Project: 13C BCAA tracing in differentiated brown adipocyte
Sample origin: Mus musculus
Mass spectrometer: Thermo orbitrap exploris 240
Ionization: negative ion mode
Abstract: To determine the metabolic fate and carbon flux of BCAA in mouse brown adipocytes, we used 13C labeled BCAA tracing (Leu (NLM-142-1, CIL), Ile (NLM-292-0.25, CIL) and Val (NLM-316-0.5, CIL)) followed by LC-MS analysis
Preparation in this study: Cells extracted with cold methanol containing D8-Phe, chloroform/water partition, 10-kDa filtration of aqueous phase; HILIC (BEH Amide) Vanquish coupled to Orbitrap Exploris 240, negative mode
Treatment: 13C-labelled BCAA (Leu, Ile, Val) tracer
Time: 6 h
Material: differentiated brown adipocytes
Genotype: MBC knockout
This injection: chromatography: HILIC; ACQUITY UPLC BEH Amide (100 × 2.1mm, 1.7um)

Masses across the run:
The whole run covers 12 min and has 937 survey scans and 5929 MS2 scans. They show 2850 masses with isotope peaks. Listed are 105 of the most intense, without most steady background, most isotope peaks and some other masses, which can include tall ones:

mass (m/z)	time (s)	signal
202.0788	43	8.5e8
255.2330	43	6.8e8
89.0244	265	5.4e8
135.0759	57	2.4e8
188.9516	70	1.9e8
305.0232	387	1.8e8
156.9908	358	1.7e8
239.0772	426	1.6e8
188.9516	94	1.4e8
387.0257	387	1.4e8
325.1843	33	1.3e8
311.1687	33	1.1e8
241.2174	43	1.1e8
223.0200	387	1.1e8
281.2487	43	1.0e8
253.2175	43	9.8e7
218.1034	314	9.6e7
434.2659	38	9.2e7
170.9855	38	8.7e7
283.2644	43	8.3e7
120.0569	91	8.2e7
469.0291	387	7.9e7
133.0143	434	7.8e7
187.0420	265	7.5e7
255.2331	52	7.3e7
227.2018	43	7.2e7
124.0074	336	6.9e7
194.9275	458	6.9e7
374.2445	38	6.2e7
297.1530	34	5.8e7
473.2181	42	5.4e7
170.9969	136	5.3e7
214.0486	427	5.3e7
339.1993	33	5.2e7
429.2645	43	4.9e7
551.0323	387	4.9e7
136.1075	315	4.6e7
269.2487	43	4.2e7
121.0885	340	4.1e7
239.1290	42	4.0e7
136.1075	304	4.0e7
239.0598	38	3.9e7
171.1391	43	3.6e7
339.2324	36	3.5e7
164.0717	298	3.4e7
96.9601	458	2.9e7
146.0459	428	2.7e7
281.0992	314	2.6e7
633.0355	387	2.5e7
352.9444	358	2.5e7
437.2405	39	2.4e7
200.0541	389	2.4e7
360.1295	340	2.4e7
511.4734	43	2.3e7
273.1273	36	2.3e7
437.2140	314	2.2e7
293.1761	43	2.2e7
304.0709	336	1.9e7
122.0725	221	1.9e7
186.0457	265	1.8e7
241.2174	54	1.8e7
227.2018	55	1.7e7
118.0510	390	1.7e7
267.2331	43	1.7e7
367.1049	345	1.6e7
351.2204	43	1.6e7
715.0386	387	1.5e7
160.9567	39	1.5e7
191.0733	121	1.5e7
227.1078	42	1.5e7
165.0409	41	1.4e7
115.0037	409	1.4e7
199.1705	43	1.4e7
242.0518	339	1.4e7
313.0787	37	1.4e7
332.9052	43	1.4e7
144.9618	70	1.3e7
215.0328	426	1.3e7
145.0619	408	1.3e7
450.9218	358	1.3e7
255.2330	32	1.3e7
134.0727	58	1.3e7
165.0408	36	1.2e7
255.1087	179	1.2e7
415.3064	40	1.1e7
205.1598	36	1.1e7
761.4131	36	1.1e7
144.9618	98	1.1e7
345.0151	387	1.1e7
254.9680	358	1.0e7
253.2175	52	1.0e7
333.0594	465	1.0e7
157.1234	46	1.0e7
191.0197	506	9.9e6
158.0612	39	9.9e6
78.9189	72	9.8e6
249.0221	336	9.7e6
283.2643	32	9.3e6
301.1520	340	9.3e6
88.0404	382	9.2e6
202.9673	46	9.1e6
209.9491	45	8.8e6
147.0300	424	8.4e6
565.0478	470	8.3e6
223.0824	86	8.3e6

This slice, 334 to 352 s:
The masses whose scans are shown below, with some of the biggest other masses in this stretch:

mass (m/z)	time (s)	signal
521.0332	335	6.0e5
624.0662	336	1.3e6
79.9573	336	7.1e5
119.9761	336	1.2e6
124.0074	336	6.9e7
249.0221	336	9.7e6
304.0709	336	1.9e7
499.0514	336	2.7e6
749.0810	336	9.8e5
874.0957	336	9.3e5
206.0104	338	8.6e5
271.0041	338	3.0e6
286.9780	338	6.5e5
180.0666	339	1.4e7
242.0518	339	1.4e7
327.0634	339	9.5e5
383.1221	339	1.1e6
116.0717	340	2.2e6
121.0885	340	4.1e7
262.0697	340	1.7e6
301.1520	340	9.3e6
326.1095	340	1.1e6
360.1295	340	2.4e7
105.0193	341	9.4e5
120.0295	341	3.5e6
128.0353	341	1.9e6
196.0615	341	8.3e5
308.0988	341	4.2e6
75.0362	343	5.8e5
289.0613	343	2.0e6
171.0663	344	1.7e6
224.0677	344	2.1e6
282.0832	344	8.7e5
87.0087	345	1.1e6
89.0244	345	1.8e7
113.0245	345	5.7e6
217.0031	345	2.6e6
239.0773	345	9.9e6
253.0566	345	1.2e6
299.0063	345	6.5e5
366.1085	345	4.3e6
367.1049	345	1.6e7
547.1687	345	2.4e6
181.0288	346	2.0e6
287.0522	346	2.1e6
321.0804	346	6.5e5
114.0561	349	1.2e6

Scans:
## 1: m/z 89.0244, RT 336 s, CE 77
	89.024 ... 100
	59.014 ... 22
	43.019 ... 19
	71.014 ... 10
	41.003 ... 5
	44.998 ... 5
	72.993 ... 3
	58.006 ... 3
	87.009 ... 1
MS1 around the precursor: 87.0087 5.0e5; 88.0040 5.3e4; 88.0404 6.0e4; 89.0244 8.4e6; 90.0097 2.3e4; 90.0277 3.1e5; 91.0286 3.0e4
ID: Composition C3H5O3-; not identified further. (p = 1.00). Class: Organooxygen compounds.
Assigned peaks: 89.024: C3H5O3- (precursor); 72.993: C2HO3- (loss of CH4); 71.014: C3H3O2- (loss of H2O); 59.014: C2H3O2- (loss of CH2O); 44.998: CHO2- (loss of C2H4O); 43.019: C2H3O- (loss of CH2O2); 41.003: C2HO- (loss of CH4O2)

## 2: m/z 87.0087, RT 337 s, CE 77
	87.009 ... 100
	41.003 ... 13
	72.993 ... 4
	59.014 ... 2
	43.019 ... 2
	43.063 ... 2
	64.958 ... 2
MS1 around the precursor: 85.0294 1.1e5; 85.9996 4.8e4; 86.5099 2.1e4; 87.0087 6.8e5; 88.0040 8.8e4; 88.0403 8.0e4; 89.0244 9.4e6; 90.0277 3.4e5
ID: Composition C3H3O3-; not identified further. May be an in-source fragment. (p = 1.00).
Assigned peaks: 87.009: C3H3O3- (precursor); 72.993: C2HO3- (loss of CH2); 59.014: C2H3O2- (loss of CO); 43.019: C2H3O- (loss of CO2); 41.003: C2HO- (loss of CH2O2)

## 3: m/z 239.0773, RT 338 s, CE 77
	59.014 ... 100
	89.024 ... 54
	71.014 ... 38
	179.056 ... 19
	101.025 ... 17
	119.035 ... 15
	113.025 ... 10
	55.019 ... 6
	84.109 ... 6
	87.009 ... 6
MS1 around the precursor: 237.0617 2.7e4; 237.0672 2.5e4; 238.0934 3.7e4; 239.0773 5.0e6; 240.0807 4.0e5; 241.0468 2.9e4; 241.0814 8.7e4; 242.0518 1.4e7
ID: Composition C8H15O8-; not identified further. (p = 0.99).
Assigned peaks: 179.056: C6H11O6- (loss of C2H4O2); 119.035: C4H7O4-; 113.025: C5H5O3-; 101.025: C4H5O3-; 89.024: C3H5O3-; 87.009: C3H3O3-; 71.014: C3H3O2-; 59.014: C2H3O2-; 55.019: C3H3O-

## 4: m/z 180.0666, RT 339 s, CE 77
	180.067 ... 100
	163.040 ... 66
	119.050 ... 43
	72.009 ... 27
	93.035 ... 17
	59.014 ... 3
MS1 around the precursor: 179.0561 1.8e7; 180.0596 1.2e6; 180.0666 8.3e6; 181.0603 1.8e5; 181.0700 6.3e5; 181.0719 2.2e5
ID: [M-H]-, C9H11NO3, NC(Cc1ccc(O)cc1)C(=O)O, Tyrosine [level 2]. (Carboxylic acids and derivatives).
Assigned peaks: 180.067: C9H10NO3- (precursor); 163.040: C9H7O3- (loss of NH3); 119.050: C8H7O- (loss of CH3NO2); 93.035: C6H5O- from *c1ccc(O)cc1; 72.009: C2H2NO2-

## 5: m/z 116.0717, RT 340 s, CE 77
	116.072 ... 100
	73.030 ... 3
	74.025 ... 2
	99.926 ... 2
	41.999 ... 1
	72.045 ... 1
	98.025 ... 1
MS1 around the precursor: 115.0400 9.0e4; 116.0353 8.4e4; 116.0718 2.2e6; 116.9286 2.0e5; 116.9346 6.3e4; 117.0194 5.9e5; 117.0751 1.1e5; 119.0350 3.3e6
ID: Ion C5H10NO2-, likely [M-H]- of C5H11NO2; structure open. (p = 0.97). Class: Carboxylic acids and derivatives.
Ranked candidates for C5H11NO2 [M-H]-: 0.10 VALINE, CC(C)C(N)C(=O)O; 0.90 none of these
Assigned peaks: 116.072: C5H10NO2- (precursor); 74.025: C2H4NO2- (loss of C3H6); 73.030: C3H5O2- (loss of C2H5N); 72.045: C3H6NO- (loss of C2H4O); 41.999: CNO- (loss of C4H10O)

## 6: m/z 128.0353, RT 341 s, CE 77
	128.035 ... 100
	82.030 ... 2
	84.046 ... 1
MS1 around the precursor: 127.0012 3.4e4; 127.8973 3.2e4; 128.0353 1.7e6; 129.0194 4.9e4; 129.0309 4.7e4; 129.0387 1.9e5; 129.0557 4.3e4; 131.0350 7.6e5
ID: Composition C5H6NO3-; not identified further. (p = 1.00). Class: Carboxylic acids and derivatives.
Assigned peaks: 128.035: C5H6NO3- (precursor); 84.046: C4H6NO- (loss of CO2); 82.030: C4H4NO- (loss of CH2O2)

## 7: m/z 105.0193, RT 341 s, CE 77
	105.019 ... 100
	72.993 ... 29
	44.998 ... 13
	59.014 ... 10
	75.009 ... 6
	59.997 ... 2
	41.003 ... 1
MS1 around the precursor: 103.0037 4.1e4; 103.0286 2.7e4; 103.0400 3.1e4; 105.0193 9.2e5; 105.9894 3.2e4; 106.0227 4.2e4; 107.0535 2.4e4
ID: Composition C3H5O4-; not identified further. (p = 1.00). Class: Organooxygen compounds.
Assigned peaks: 105.019: C3H5O4- (precursor); 75.009: C2H3O3- (loss of CH2O); 72.993: C2HO3- (loss of CH4O); 59.014: C2H3O2- (loss of CH2O2); 44.998: CHO2- (loss of C2H4O2); 41.003: C2HO- (loss of CH2O2 + H2O)

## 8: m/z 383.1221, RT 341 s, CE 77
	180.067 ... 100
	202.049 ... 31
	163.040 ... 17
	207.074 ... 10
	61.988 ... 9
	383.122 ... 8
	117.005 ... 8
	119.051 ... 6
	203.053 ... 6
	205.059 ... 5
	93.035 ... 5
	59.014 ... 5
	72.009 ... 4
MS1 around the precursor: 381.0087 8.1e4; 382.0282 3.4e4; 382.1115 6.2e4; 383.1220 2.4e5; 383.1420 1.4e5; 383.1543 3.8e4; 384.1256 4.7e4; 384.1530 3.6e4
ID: Elutes with scan 4, and the two masses fit one molecule, C9H11NO3, as [M-H]- there and [2M+Na-2H]- here. C9H11NO3, [2M+Na-2H]-: Tyrosine or an isomer (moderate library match). NC(Cc1ccc(O)cc1)C(=O)O. (Organic acids and derivatives > Carboxylic acids and derivatives).
Assigned peaks: 383.122: C18H20N2NaO6- (precursor); 202.049: C9H9NNaO3-; 180.067: C9H10NO3-; 163.040: C9H7O3-; 119.051: C8H7O-; 93.035: C6H5O-; 72.009: C2H2NO2-

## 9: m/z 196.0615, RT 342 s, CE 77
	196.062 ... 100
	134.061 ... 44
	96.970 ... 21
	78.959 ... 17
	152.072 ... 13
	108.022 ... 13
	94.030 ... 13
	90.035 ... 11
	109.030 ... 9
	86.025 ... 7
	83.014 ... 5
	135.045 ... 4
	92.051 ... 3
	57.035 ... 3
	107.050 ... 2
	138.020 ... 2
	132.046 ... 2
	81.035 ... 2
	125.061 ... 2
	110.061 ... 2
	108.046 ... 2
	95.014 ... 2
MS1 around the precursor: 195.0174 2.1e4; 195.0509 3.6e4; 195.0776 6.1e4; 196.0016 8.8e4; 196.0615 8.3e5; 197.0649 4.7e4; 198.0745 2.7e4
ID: Ion C9H10NO4-, likely [M-H]- of C9H11NO4; structure open. (p = 0.99).
Ranked candidates for C9H11NO4 [M-H]-: 0.14 O=C1C=CC2(O)CC(C(=O)O)NC2C1; 0.05 3-aminotricyclo[2.2.1.02,6]heptane-1,3-dicarboxylic acid, NC1(C(=O)O)C2CC3C1C3(C(=O)O)C2; 0.03 6-aminotricyclo[3.2.0.01,3]heptane-4,6-dicarboxylic acid, NC1(C(=O)O)CC23CC2C(C(=O)O)C13; 0.78 none of these
Assigned peaks: 196.062: C9H10NO4- (precursor); 152.072: C8H10NO2- (loss of CO2); 138.020: C6H4NO3- (loss of C3H6O); 135.045: C8H7O2- (loss of CH3NO2); 134.061: C8H8NO- (loss of CH2O3); 132.046: C8H6NO- (loss of CH2O2 + H2O); 125.061: C7H9O2- (loss of C2HNO2); 110.061: C6H8NO- (loss of C3H2O3); 109.030: C6H5O2- (loss of C3H5NO2); 108.046: C6H6NO- (loss of C3H4O3); 108.022: C6H4O2-•; 107.050: C7H7O- (loss of C2H3NO3); 95.014: C5H3O2-; 94.030: C5H4NO-; 92.051: C6H6N-; 90.035: C6H4N-; 86.025: C3H4NO2-; 83.014: C4H3O2-; 81.035: C5H5O-; 57.035: C3H5O-

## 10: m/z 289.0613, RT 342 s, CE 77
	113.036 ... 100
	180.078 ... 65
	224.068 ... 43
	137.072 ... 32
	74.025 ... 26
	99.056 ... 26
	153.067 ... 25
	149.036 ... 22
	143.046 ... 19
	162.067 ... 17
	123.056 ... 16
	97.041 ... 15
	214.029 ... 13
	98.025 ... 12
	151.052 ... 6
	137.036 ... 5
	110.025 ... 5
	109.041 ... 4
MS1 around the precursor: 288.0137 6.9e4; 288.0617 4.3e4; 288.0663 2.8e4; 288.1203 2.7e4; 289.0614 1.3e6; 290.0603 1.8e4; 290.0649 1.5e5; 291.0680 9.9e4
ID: Composition C9H13N4O5S-; not identified further. (p = 0.99). Class: Carboxylic acids and derivatives.
Assigned peaks: 224.068: C9H10N3O4- (loss of H3NOS); 214.029: C7H8N3O3S- (loss of C2H5NO2); 180.078: C8H10N3O2-; 162.067: C8H8N3O-; 153.067: C7H9N2O2-; 151.052: C7H7N2O2-; 149.036: C7H5N2O2-; 143.046: C5H7N2O3-; 137.072: C7H9N2O-; 137.036: C6H5N2O2-; 123.056: C6H7N2O-; 113.036: C4H5N2O2-; 110.025: C5H4NO2-; 109.041: C5H5N2O-; 99.056: C4H7N2O-; 98.025: C4H4NO2-; 97.041: C4H5N2O-; 74.025: C2H4NO2-

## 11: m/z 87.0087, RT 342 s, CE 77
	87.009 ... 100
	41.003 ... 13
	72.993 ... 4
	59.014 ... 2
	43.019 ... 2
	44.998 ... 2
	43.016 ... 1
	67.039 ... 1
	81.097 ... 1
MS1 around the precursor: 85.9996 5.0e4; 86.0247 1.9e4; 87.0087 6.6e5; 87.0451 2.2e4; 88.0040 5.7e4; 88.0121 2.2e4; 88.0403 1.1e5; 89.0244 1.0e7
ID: Composition C3H3O3-; not identified further. May be an in-source fragment. (p = 1.00).
Assigned peaks: 87.009: C3H3O3- (precursor); 72.993: C2HO3- (loss of CH2); 59.014: C2H3O2- (loss of CO); 44.998: CHO2- (loss of C2H2O); 43.019: C2H3O- (loss of CO2); 41.003: C2HO- (loss of CH2O2)

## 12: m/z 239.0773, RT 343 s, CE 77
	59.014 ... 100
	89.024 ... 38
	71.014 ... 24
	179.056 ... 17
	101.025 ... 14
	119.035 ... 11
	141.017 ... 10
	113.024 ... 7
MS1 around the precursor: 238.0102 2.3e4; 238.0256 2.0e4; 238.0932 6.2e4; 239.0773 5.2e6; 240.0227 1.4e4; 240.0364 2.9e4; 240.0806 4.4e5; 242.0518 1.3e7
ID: Composition C8H15O8-; not identified further. (p = 0.99).
Assigned peaks: 179.056: C6H11O6- (loss of C2H4O2); 119.035: C4H7O4-; 113.024: C5H5O3-; 101.025: C4H5O3-; 89.024: C3H5O3-; 71.014: C3H3O2-; 59.014: C2H3O2-

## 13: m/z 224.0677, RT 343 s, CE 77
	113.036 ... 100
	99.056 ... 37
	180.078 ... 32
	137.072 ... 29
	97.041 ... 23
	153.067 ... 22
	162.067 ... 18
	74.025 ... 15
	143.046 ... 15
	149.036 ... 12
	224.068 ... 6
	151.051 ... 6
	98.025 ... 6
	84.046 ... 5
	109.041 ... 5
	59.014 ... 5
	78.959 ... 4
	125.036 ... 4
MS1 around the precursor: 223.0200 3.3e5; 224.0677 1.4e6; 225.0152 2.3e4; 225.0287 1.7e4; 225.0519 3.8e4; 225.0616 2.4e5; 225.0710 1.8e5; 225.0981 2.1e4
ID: Appears at about the same time as scan 10, whose fragments include this mass, so it may be a piece broken off in the ion source. Going by this scan only: Composition C9H10N3O4-; not identified further. (p = 1.00). Class: Carboxylic acids and derivatives.
Assigned peaks: 224.068: C9H10N3O4- (precursor); 180.078: C8H10N3O2- (loss of CO2); 162.067: C8H8N3O- (loss of CH2O3); 153.067: C7H9N2O2- (loss of C2HNO2); 151.051: C7H7N2O2- (loss of C2H3NO2); 149.036: C7H5N2O2- (loss of C2H5NO2); 143.046: C5H7N2O3- (loss of C4H3NO); 137.072: C7H9N2O- (loss of C2HNO3); 125.036: C5H5N2O2- (loss of C4H5NO2); 113.036: C4H5N2O2-; 109.041: C5H5N2O-; 99.056: C4H7N2O-; 98.025: C4H4NO2-; 97.041: C4H5N2O-; 84.046: C4H6NO-; 74.025: C2H4NO2-; 59.014: C2H3O2-

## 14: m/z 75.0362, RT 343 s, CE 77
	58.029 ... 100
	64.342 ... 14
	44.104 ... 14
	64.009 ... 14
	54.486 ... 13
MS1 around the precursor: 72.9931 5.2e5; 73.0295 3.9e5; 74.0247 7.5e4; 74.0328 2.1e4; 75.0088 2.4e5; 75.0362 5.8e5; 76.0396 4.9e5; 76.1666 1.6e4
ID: Ion formula probably C3H5O2-. The selected precursor is its M+2 isotope peak.

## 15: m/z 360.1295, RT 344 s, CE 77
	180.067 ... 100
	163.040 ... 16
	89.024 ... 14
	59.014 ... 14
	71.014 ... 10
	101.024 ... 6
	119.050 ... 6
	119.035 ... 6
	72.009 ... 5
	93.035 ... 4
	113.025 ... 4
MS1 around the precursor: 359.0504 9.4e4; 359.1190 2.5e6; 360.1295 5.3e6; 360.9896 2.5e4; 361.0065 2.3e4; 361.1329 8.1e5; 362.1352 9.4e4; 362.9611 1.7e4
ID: Best formula C15H23NO9 as [M-H]-; not identified further.
Assigned peaks: 180.067: C9H10NO3-; 163.040: C9H7O3-; 119.050: C8H7O-; 119.035: C4H7O4-; 113.025: C5H5O3-; 101.024: C4H5O3-; 93.035: C6H5O-; 89.024: C3H5O3-; 72.009: C2H2NO2-; 71.014: C3H3O2-; 59.014: C2H3O2-

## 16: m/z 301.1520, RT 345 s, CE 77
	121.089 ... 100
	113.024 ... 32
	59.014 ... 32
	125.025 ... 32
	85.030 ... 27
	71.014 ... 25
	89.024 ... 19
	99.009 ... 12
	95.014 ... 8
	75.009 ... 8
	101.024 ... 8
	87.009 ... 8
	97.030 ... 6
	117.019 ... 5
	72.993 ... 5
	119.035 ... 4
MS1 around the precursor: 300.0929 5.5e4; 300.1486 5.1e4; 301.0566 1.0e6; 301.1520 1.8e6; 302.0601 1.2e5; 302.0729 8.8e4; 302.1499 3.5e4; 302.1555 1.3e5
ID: Precursor loses C6H12O6 to 121.089. Small ions: 125.025 C6H5O3-, 113.024 C5H5O3-, 101.024 C4H5O3-, 99.009 C4H3O3-, 97.030 C5H5O2-, 95.014 C5H3O2-, 89.024 C3H5O3-, 87.009 C3H3O3-, 85.030 C4H5O2-, 75.009 C2H3O3-, 71.014 C3H3O2-, 59.014 C2H3O2-. Commonly read as 113.024 (hexuronic acid or hexose fragment), 89.024 (lactate), though other structures fit.

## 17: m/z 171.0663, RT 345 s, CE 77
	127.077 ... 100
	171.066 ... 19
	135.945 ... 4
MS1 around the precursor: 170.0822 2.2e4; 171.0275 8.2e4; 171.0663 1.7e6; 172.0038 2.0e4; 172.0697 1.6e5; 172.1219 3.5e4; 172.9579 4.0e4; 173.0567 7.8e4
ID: Ion C8H11O4-, likely [M-H]- of C8H12O4; structure open. (p = 0.99).
Assigned peaks: 171.066: C8H11O4- (precursor); 127.077: C7H11O2- (loss of CO2)

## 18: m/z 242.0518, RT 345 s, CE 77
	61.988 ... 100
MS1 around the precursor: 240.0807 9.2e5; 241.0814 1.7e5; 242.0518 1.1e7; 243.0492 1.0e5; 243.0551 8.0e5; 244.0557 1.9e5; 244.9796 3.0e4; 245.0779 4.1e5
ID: Ion formula probably C6H12NO9-. This scan alone may not settle the call. (p = 0.80)

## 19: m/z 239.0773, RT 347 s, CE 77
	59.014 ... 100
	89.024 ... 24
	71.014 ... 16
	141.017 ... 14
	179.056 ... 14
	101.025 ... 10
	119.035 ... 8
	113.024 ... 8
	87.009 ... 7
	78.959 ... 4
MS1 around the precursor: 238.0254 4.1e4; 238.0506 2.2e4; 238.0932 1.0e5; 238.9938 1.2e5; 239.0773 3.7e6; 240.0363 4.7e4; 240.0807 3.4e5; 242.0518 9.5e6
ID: Composition C8H15O8-; not identified further. (p = 0.99).
Assigned peaks: 179.056: C6H11O6- (loss of C2H4O2); 119.035: C4H7O4-; 113.024: C5H5O3-; 101.025: C4H5O3-; 89.024: C3H5O3-; 87.009: C3H3O3-; 71.014: C3H3O2-; 59.014: C2H3O2-

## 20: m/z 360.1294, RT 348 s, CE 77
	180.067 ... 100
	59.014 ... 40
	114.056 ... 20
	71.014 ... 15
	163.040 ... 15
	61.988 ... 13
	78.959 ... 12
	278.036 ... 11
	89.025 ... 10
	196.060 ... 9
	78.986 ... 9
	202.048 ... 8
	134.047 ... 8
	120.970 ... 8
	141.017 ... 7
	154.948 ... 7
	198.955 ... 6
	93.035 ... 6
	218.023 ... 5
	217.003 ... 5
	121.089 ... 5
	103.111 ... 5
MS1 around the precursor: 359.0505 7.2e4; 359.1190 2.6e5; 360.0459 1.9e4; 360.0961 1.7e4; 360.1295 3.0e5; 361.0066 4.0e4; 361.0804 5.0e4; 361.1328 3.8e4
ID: Precursor loses C6H12O6 to 180.067. Small ions: 134.047 C5H4N5-, 114.056 C5H8NO2-, 93.035 C6H5O-, 89.025 C3H5O3-, 71.014 C3H3O2-, 59.014 C2H3O2-.

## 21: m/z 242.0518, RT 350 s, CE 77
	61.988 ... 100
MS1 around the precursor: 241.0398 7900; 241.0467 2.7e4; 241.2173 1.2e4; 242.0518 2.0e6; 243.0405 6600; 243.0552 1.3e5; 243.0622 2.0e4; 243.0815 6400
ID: Ion formula probably C6H12NO9-. (p = 0.78)

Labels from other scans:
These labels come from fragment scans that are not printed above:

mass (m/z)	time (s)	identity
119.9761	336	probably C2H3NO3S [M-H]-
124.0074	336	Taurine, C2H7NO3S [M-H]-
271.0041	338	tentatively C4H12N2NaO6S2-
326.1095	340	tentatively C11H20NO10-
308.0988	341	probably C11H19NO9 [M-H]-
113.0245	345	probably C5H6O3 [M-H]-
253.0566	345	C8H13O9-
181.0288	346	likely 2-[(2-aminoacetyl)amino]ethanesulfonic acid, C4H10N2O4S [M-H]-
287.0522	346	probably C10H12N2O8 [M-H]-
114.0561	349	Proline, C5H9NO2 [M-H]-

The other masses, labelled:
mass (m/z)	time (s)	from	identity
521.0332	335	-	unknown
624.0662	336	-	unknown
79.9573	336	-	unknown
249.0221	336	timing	probably [2M-H]- of the molecule that gives 124.0074 (Taurine)
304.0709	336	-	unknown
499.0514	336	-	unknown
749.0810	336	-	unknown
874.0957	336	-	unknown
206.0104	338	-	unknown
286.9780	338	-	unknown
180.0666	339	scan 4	putatively Tyrosine, C9H11NO3 [M-H]-
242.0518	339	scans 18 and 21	tentatively C6H12NO9-
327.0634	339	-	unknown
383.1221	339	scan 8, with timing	probably [2M+Na-2H]- of the molecule that gives 180.0666 (putatively Tyrosine)
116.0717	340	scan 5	probably C5H11NO2 [M-H]-
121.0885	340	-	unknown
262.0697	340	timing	probably [M-H+CH3COONa]- of the molecule that gives 180.0666 (putatively Tyrosine)
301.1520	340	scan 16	unknown
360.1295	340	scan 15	probably C15H23NO9 [M-H]-
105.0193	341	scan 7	C3H5O4-
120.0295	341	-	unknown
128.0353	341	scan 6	C5H6NO3-
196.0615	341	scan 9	probably C9H11NO4 [M-H]-
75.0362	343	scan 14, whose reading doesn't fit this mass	unknown
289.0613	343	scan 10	C9H13N4O5S-
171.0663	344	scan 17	probably C8H12O4 [M-H]-
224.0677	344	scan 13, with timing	C9H10N3O4-, probably an in-source fragment of the molecule that gives 289.0613 (C9H13N4O5S-)
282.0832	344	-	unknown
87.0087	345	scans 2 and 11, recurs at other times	C3H3O3- (perhaps background, or a peak's tail)
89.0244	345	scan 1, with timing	C3H5O3-, probably an in-source fragment of the molecule that gives 239.0773 (C8H15O8-)
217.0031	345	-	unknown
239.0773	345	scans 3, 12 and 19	C8H15O8-
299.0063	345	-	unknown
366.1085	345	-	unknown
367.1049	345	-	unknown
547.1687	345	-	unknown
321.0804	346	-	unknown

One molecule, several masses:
- At 336 s, 2 masses probably come from one molecule, Taurine (C2H7NO3S): 124.0074 [M-H]- and 249.0221 [2M-H]-.
- At 339 s, 3 masses probably come from one molecule, putatively Tyrosine (C9H11NO3): 180.0666 [M-H]-, 262.0697 [M-H+CH3COONa]- and 383.1221 [2M+Na-2H]-.